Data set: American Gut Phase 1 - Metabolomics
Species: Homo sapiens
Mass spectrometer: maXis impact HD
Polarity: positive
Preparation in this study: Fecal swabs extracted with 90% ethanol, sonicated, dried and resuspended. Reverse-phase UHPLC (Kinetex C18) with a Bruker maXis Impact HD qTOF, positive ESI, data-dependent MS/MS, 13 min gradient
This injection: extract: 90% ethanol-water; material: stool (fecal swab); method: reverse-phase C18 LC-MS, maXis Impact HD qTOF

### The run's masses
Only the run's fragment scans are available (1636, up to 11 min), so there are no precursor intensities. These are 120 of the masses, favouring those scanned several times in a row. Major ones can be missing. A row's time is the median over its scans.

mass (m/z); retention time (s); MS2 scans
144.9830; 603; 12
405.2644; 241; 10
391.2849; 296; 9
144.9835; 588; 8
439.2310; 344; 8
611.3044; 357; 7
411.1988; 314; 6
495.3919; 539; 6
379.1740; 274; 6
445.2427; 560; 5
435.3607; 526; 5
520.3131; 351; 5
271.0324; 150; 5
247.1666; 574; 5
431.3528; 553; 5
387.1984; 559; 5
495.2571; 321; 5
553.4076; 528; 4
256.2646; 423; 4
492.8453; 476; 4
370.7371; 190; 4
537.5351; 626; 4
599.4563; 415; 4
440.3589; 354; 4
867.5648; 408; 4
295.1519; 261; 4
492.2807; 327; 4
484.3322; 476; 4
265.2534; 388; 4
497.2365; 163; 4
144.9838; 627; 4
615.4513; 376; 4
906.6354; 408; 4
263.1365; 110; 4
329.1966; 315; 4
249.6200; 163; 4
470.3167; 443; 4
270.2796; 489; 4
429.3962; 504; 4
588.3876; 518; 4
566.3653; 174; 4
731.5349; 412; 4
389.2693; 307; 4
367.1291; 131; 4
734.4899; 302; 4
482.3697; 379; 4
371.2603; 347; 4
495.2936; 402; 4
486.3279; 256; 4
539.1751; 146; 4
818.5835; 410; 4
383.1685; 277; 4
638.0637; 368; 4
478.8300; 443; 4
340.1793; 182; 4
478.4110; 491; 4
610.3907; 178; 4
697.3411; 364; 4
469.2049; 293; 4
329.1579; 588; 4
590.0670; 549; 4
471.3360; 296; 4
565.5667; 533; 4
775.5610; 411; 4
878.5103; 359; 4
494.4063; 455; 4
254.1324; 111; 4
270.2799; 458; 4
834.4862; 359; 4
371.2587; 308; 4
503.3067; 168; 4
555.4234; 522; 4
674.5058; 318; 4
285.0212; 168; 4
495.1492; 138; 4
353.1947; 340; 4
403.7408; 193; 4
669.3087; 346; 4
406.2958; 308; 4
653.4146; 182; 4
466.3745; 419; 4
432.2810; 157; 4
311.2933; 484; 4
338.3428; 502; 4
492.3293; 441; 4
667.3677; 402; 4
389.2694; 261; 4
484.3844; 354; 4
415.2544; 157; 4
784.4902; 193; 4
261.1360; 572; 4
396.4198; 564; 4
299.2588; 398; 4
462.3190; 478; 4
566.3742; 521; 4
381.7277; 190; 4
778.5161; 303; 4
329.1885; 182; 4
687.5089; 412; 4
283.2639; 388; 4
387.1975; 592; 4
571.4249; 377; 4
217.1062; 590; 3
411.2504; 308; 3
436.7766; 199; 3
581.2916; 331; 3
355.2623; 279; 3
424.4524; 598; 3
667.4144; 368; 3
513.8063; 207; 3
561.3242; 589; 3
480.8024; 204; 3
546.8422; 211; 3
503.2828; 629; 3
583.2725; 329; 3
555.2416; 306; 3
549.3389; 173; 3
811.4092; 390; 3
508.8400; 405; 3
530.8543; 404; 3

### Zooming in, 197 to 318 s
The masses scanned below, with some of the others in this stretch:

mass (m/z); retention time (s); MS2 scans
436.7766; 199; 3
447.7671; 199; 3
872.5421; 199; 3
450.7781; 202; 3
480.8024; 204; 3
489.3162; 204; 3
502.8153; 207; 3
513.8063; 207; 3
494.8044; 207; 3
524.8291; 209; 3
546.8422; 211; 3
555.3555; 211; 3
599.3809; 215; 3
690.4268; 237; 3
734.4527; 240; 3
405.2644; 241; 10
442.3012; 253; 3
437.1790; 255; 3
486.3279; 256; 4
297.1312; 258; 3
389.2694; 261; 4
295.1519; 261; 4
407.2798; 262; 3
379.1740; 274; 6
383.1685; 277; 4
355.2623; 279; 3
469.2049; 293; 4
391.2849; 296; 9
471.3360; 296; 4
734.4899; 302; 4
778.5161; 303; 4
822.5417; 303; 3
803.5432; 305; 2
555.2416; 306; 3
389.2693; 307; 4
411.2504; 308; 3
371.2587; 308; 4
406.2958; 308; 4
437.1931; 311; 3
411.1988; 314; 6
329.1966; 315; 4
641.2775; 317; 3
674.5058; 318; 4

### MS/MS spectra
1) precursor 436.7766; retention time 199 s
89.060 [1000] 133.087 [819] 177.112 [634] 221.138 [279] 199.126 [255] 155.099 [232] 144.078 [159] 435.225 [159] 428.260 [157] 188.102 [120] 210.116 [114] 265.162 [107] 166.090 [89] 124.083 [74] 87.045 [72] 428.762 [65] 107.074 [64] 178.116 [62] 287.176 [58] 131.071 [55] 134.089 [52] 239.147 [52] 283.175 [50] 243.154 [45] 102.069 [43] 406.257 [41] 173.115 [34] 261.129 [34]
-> By mass alone: 131.071 C6H11O3+, 89.060 C4H9O2+, 87.045 C4H7O2+. Commonly read as 89.060 (polyethylene glycol unit), though other structures fit.

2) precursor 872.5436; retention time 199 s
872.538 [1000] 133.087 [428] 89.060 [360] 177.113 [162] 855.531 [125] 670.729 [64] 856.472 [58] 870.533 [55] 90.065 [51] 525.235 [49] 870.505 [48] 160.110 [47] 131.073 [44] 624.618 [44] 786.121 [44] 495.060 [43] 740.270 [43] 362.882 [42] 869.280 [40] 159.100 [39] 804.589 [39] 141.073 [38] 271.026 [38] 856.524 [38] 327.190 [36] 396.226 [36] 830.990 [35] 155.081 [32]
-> Tentative composition C38H82NO20+.

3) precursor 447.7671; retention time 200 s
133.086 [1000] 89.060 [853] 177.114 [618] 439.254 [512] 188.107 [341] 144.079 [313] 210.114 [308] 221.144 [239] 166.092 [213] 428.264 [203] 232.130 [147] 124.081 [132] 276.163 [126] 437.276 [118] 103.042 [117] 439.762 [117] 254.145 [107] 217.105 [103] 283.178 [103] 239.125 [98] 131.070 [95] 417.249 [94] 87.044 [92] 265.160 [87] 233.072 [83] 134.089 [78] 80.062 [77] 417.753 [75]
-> By mass alone: 89.060 C4H9O2+, 87.044 C4H7O2+. Commonly read as 89.060 (polyethylene glycol unit), though other structures fit.

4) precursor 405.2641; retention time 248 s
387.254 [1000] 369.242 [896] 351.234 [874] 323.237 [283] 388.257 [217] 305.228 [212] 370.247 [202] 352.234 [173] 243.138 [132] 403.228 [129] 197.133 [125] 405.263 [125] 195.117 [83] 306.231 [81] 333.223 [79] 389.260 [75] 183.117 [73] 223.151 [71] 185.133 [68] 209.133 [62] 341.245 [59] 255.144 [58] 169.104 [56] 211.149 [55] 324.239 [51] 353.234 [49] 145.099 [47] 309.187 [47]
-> Putatively 3a-7,12-diketo-cholanic-acid (C24H36O5, [M+H]+): CC(CCC(=O)O)C1CCC2C3C(=O)CC4CC(O)CCC4(C)C3CC(=O)C12C. (Lipids and lipid-like molecules > Steroids and steroid derivatives).
Peak assignments: 185.133 C14H17+; 195.117 C15H15+; 197.133 C15H17+; 243.138 C16H19O2+ (C8H18O3 lost); 323.237 C23H31O+; 341.245 C23H33O2+ (CH2O2 + H2O lost); 369.242 C24H33O3+ (2 H2O lost); 387.254 C24H35O4+ (H2O lost); 405.263 C24H37O5+ precursor

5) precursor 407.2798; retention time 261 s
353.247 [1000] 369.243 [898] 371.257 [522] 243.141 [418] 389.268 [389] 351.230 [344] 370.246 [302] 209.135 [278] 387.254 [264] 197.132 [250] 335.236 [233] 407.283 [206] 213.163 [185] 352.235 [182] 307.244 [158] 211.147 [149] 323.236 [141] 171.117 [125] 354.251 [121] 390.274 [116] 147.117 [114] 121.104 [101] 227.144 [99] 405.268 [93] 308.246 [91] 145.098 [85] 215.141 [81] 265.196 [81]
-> Composition C24H39O5+; not identified further. Confidence 1.00.
Peak assignments: 147.117 C11H15+; 171.117 C13H15+; 197.132 C15H17+; 211.147 C16H19+; 213.163 C16H21+ (C8H18O5 lost); 323.236 C23H31O+; 335.236 C24H31O+; 353.247 C24H33O2+ (3 H2O lost); 371.257 C24H35O3+ (2 H2O lost); 389.268 C24H37O4+ (H2O lost); 390.274 C24H38O4+•; 407.283 C24H39O5+ precursor

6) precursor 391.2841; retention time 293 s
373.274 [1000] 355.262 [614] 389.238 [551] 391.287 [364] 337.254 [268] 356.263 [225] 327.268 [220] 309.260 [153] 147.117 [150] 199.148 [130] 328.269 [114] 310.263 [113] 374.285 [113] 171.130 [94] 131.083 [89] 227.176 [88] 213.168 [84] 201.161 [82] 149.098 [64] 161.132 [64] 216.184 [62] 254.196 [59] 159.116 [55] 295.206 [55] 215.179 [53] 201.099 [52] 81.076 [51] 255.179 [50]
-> Composition C24H39O4+; not identified further. Confidence 1.00. Likely class: Steroids and steroid derivatives.
Peak assignments: 147.117 C11H15+; 159.116 C12H15+; 161.132 C12H17+; 199.148 C15H19+ (C9H20O4 lost); 215.179 C16H23+ (C8H16O4 lost); 295.206 C21H27O+; 310.263 C23H34+•; 327.268 C23H35O+ (CH2O2 + H2O lost); 355.262 C24H35O2+ (2 H2O lost); 373.274 C24H37O3+ (H2O lost); 391.287 C24H39O4+ precursor
Ranked candidates for C24H38O4 [M+H]+: 0.07 12-Ketolithocholic acid, CC(CCC(=O)O)C1CCC2C3CCC4CC(O)CCC4(C)C3CC(=O)C12C; 0.05 3beta-Hydroxy-11-oxo-5beta-cholan-24-oic Acid, CC(CCC(=O)O)C1CCC2C3CCC4CC(O)CCC4(C)C3C(=O)CC12C; 0.03 12alpha-hydroxy-3-oxo-5beta-cholan-24-oate, CC(CCC(=O)O)C1CCC2C3CCC4CC(=O)CCC4(C)C3CC(O)C12C; 0.03 7alpha-hydroxy-3-oxo-5beta-cholan-24-oate, CC(CCC(=O)O)C1CCC2C3C(O)CC4CC(=O)CCC4(C)C3CCC12C; 0.82 none of these

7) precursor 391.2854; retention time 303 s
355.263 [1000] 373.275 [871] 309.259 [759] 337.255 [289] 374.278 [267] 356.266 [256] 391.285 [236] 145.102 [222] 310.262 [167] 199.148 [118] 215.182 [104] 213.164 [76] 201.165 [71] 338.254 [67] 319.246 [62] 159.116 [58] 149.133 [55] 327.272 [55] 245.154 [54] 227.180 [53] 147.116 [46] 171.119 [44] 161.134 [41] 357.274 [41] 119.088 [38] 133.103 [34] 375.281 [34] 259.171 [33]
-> 12-Ketolithocholic acid, C24H38O4, [M+H]+, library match (level 2). SMILES CC(CCC(=O)O)C1CCC2C3CCC4CC(O)CCC4(C)C3CC(=O)C12C.
Peak assignments: 145.102 C11H13+; 149.133 C11H17+; 199.148 C15H19+ (C9H20O4 lost); 213.164 C16H21+ (C8H18O4 lost); 227.180 C17H23+ (C7H16O4 lost); 245.154 C16H21O2+ (C8H18O2 lost); 309.259 C23H33+; 355.263 C24H35O2+ (2 H2O lost); 373.275 C24H37O3+ (H2O lost); 391.285 C24H39O4+ precursor

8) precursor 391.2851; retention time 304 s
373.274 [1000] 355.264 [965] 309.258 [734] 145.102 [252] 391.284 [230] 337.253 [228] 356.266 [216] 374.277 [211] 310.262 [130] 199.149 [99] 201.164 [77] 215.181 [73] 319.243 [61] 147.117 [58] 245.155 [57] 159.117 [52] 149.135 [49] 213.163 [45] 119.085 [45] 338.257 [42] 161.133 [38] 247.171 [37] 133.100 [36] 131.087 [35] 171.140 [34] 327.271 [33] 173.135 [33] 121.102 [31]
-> [M+H]+ of 12-Ketolithocholic acid (C24H38O4); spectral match. CC(CCC(=O)O)C1CCC2C3CCC4CC(O)CCC4(C)C3CC(=O)C12C Isomers are not excluded. Compound class: Lipids and lipid-like molecules / Steroids and steroid derivatives.
Peak assignments: 161.133 C12H17+; 199.149 C15H19+ (C9H20O4 lost); 201.164 C15H21+ (C9H18O4 lost); 213.163 C16H21+ (C8H18O4 lost); 309.258 C23H33+; 319.243 C24H31+; 337.253 C24H33O+ (3 H2O lost); 355.264 C24H35O2+ (2 H2O lost); 373.274 C24H37O3+ (H2O lost); 391.284 C24H39O4+ precursor

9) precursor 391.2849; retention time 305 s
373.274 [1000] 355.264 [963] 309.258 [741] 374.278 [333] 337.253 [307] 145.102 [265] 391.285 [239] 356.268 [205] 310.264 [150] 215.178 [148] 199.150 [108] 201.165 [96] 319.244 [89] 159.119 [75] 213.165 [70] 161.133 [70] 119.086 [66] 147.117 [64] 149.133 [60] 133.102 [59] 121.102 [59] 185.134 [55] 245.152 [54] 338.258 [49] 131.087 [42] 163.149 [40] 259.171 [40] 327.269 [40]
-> C24H38O4, [M+H]+: 12-Ketolithocholic acid or an isomer (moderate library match). CC(CCC(=O)O)C1CCC2C3CCC4CC(O)CCC4(C)C3CC(=O)C12C. Class: Steroids and steroid derivatives.
Peak assignments: 149.133 C11H17+; 161.133 C12H17+; 213.165 C16H21+ (C8H18O4 lost); 215.178 C16H23+ (C8H16O4 lost); 245.152 C16H21O2+ (C8H18O2 lost); 309.258 C23H33+; 327.269 C23H35O+ (CH2O2 + H2O lost); 337.253 C24H33O+ (3 H2O lost); 355.264 C24H35O2+ (2 H2O lost); 373.274 C24H37O3+ (H2O lost); 391.285 C24H39O4+ precursor

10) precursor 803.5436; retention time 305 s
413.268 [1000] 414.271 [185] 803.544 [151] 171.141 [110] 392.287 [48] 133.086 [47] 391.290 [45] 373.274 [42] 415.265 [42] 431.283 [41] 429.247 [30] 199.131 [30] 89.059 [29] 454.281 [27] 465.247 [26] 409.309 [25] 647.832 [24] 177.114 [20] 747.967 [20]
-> Composition C48H76NaO8+; not identified further. Confidence 1.00. Likely class: Steroids and steroid derivatives.
Peak assignments: 373.274 C24H37O3+; 413.268 C26H37O4+; 803.544 C48H76NaO8+ precursor

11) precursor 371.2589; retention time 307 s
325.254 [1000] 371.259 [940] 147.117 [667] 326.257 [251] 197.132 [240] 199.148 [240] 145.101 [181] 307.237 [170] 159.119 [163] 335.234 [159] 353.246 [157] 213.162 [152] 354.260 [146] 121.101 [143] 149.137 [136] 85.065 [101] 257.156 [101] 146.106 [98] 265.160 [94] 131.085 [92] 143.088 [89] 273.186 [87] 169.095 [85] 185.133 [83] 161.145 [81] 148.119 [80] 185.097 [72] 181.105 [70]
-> Composition C24H35O3+; not identified further. May be an in-source fragment. Confidence 0.99.
Peak assignments: 85.065 C5H9O+; 121.101 C9H13+; 131.085 C10H11+; 145.101 C11H13+; 147.117 C11H15+; 185.133 C14H17+ (C10H18O3 lost); 197.132 C15H17+ (C9H18O3 lost); 199.148 C15H19+ (C9H16O3 lost); 213.162 C16H21+ (C8H14O3 lost); 273.186 C18H25O2+ (C6H10O lost); 325.254 C23H33O+ (CH2O2 lost); 353.246 C24H33O2+ (H2O lost); 371.259 C24H35O3+ precursor

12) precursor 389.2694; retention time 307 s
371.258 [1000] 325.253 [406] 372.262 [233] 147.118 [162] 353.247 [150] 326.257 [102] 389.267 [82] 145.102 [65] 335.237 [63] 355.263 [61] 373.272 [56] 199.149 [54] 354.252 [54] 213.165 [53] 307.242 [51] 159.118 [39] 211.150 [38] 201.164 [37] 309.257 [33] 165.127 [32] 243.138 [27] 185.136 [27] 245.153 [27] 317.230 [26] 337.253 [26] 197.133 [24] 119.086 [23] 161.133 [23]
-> Composition C24H37O4+; not identified further. Confidence 1.00. Likely class: Steroids and steroid derivatives.
Peak assignments: 199.149 C15H19+ (C9H18O4 lost); 307.242 C23H31+; 325.253 C23H33O+ (CH2O2 + H2O lost); 335.237 C24H31O+ (3 H2O lost); 353.247 C24H33O2+ (2 H2O lost); 371.258 C24H35O3+ (H2O lost); 389.267 C24H37O4+ precursor

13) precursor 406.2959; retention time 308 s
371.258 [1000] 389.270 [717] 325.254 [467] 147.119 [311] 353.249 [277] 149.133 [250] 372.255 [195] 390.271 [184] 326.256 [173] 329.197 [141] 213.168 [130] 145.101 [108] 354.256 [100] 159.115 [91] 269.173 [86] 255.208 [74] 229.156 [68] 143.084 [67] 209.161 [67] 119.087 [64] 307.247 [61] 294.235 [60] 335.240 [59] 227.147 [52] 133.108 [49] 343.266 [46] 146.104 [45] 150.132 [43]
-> C24H40NO4+; most likely C24H36O4 as [M+NH4]+. No structure assigned. Confidence 0.96. Likely class: Steroids and steroid derivatives.
Peak assignments: 143.084 C11H11+; 145.101 C11H13+; 269.173 C15H25O4+ (C9H15N lost); 325.254 C23H33O+; 353.249 C24H33O2+ (2 H2O + NH3 lost); 371.258 C24H35O3+ (H2O + NH3 lost); 372.255 C23H34NO3+; 389.270 C24H37O4+ (NH3 lost)
Ranked candidates for C24H36O4 [M+NH4]+: 0.40 3,12-Diketocholanic acid, CC(CCC(=O)O)C1CCC2C3CCC4CC(=O)CCC4(C)C3CC(=O)C12C; 0.03 3,7-Diketocholanic acid, CC(CCC(=O)O)C1CCC2C3C(=O)CC4CC(=O)CCC4(C)C3CCC12C; 0.57 none of these

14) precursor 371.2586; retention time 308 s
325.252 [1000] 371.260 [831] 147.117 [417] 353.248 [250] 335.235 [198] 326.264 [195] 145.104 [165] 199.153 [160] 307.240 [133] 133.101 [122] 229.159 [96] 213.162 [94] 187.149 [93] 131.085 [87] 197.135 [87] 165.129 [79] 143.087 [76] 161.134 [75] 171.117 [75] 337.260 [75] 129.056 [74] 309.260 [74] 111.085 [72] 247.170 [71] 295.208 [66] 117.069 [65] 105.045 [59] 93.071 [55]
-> Appears at about the same time as scan 13, and the two masses fit one molecule, C24H36O4, as [M+NH4]+ there and [M+H-H2O]+ here. The ion is then C24H35O3+.
Peak assignments: 117.069 C9H9+; 131.085 C10H11+; 147.117 C11H15+; 171.117 C13H15+; 229.159 C16H21O+ (C8H14O2 lost); 247.170 C16H23O2+ (C8H12O lost); 307.240 C23H31+ (CH2O2 + H2O lost); 325.252 C23H33O+ (CH2O2 lost); 335.235 C24H31O+ (2 H2O lost); 353.248 C24H33O2+ (H2O lost); 371.260 C24H35O3+ precursor

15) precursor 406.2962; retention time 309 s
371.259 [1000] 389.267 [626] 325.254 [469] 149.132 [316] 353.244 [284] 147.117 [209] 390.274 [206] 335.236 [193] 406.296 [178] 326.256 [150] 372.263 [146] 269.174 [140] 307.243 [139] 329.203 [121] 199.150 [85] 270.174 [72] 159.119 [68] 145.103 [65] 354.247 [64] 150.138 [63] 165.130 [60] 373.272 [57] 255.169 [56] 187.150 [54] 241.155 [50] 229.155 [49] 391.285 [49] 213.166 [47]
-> C24H40NO4+; most likely C24H36O4 as [M+NH4]+. No structure assigned. Confidence 0.97. Likely class: Steroids and steroid derivatives.
Peak assignments: 147.117 C11H15+; 149.132 C11H17+; 269.174 C15H25O4+ (C9H15N lost); 307.243 C23H31+; 335.236 C24H31O+; 371.259 C24H35O3+ (H2O + NH3 lost); 389.267 C24H37O4+ (NH3 lost); 390.274 C24H38O4+•; 406.296 C24H40NO4+ precursor
Ranked candidates for C24H36O4 [M+NH4]+: 0.40 3,12-Diketocholanic acid, CC(CCC(=O)O)C1CCC2C3CCC4CC(=O)CCC4(C)C3CC(=O)C12C; 0.03 3,7-Diketocholanic acid, CC(CCC(=O)O)C1CCC2C3C(=O)CC4CC(=O)CCC4(C)C3CCC12C; 0.57 none of these

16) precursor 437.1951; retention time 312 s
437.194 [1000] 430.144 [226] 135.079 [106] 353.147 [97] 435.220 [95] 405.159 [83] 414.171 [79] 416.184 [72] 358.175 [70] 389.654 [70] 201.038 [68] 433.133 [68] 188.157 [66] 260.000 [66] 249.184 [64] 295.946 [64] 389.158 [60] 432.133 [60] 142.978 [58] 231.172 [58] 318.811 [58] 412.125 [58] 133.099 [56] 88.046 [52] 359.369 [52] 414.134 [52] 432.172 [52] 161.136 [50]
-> Tentative composition C24H30NaO6+. This scan alone may not settle the call.

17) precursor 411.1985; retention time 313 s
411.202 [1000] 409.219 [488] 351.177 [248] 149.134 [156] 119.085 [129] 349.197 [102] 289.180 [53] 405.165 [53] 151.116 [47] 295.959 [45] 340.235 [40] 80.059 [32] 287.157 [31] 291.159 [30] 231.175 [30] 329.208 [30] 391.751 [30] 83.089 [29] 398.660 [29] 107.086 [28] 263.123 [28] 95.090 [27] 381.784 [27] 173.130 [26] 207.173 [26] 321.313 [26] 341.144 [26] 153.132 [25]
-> Mass differences fit C2H4O2 to 351.177. By mass alone: 119.085 C9H11+.

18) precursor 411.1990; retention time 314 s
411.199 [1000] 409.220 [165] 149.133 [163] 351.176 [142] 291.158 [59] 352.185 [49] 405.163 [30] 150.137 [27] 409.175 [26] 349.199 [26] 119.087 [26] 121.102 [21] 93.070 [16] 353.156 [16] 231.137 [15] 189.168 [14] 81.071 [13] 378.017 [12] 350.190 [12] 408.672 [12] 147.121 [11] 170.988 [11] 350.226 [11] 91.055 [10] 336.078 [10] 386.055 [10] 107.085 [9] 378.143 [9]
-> C19H32NaO8+; most likely C19H32O8 as [M+Na]+. No structure assigned. Confidence 0.95. Likely class: Carboxylic acids and derivatives.
Peak assignments: 93.070 C7H9+; 107.085 C8H11+; 149.133 C11H17+; 291.158 C17H23O4+; 349.199 C18H30NaO5+ (CH2O3 lost); 351.176 C17H28NaO6+ (C2H4O2 lost); 353.156 C16H26NaO7+ (C3H6O lost); 411.199 C19H32NaO8+ precursor

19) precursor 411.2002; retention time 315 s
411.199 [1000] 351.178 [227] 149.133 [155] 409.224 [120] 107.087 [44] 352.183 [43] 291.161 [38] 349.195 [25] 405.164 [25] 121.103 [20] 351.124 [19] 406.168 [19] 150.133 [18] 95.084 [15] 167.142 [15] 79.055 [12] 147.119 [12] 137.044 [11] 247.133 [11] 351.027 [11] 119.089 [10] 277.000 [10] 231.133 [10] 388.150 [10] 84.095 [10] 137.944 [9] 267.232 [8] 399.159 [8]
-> Composition C19H32NaO8+; not identified further. This scan alone may not settle the call.

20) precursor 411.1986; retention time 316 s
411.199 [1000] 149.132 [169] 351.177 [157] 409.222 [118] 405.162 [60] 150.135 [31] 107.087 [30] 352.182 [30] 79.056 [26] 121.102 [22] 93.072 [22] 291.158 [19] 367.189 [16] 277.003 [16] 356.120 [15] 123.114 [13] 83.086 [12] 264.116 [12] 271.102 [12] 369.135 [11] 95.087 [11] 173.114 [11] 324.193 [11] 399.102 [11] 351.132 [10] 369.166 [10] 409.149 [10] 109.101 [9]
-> Composition C19H32NaO8+; not identified further. This scan alone may not settle the call. Confidence 0.93.
Peak assignments: 83.086 C6H11+; 109.101 C8H13+; 149.132 C11H17+; 351.177 C17H28NaO6+ (C2H4O2 lost); 411.199 C19H32NaO8+ precursor

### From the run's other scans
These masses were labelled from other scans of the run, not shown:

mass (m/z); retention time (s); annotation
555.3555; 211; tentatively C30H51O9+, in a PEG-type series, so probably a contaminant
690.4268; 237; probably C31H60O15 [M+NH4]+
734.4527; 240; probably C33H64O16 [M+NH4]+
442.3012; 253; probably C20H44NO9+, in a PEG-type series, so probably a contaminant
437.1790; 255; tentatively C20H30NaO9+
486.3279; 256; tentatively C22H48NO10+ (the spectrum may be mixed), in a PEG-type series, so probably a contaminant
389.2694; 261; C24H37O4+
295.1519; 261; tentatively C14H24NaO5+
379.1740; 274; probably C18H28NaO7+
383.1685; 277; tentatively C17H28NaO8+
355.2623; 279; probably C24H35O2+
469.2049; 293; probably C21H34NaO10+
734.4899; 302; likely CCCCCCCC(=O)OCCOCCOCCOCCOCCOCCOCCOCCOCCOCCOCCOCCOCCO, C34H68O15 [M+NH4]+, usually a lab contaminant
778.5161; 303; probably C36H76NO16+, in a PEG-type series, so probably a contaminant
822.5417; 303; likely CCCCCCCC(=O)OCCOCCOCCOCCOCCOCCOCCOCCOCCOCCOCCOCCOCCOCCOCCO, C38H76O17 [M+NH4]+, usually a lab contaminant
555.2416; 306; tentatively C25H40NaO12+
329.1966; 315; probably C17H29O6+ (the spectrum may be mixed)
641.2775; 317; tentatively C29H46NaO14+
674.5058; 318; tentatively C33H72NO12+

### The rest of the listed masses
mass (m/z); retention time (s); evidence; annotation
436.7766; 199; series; likely an ethoxylated polymer, in a series 44.026 Da apart in neutral mass
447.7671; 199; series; likely an ethoxylated polymer, in a series 44.026 Da apart in neutral mass
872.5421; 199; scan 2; tentatively C38H82NO20+
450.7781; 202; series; likely an ethoxylated polymer, in a series 44.026 Da apart in neutral mass
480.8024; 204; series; likely an ethoxylated polymer, in a series 44.026 Da apart in neutral mass
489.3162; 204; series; likely an ethoxylated polymer, in a series 44.026 Da apart in neutral mass
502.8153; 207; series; likely an ethoxylated polymer, in a series 44.026 Da apart in neutral mass
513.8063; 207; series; likely an ethoxylated polymer, in a series 44.026 Da apart in neutral mass
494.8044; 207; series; likely an ethoxylated polymer, in a series 44.026 Da apart in neutral mass
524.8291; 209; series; likely an ethoxylated polymer, in a series 44.026 Da apart in neutral mass
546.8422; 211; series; likely an ethoxylated polymer, in a series 44.026 Da apart in neutral mass
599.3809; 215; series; likely an ethoxylated polymer, in a series 44.026 Da apart in neutral mass
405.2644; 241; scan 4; putatively 3a-7,12-diketo-cholanic-acid, C24H36O5 [M+H]+
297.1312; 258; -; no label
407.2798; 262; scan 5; C24H39O5+
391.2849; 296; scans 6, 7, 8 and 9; putatively 12-Ketolithocholic acid, C24H38O4 [M+H]+
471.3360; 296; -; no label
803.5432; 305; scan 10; C48H76NaO8+
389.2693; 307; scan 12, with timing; probably [M+H]+ of the molecule that gives 406.2958 (C24H36O4)
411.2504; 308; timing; probably [M+Na]+ of the molecule that gives 406.2958 (C24H36O4)
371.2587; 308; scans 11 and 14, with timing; probably [M+H-H2O]+ of the molecule that gives 406.2958 (C24H36O4)
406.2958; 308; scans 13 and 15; probably C24H36O4 [M+NH4]+
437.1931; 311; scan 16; tentatively C24H30NaO6+
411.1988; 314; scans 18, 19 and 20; probably C19H32O8 [M+Na]+

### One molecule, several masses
- At 308 s, 4 masses probably come from one molecule, C24H36O4: 406.2958 [M+NH4]+, 389.2693 [M+H]+, 411.2504 [M+Na]+ and 371.2587 [M+H-H2O]+.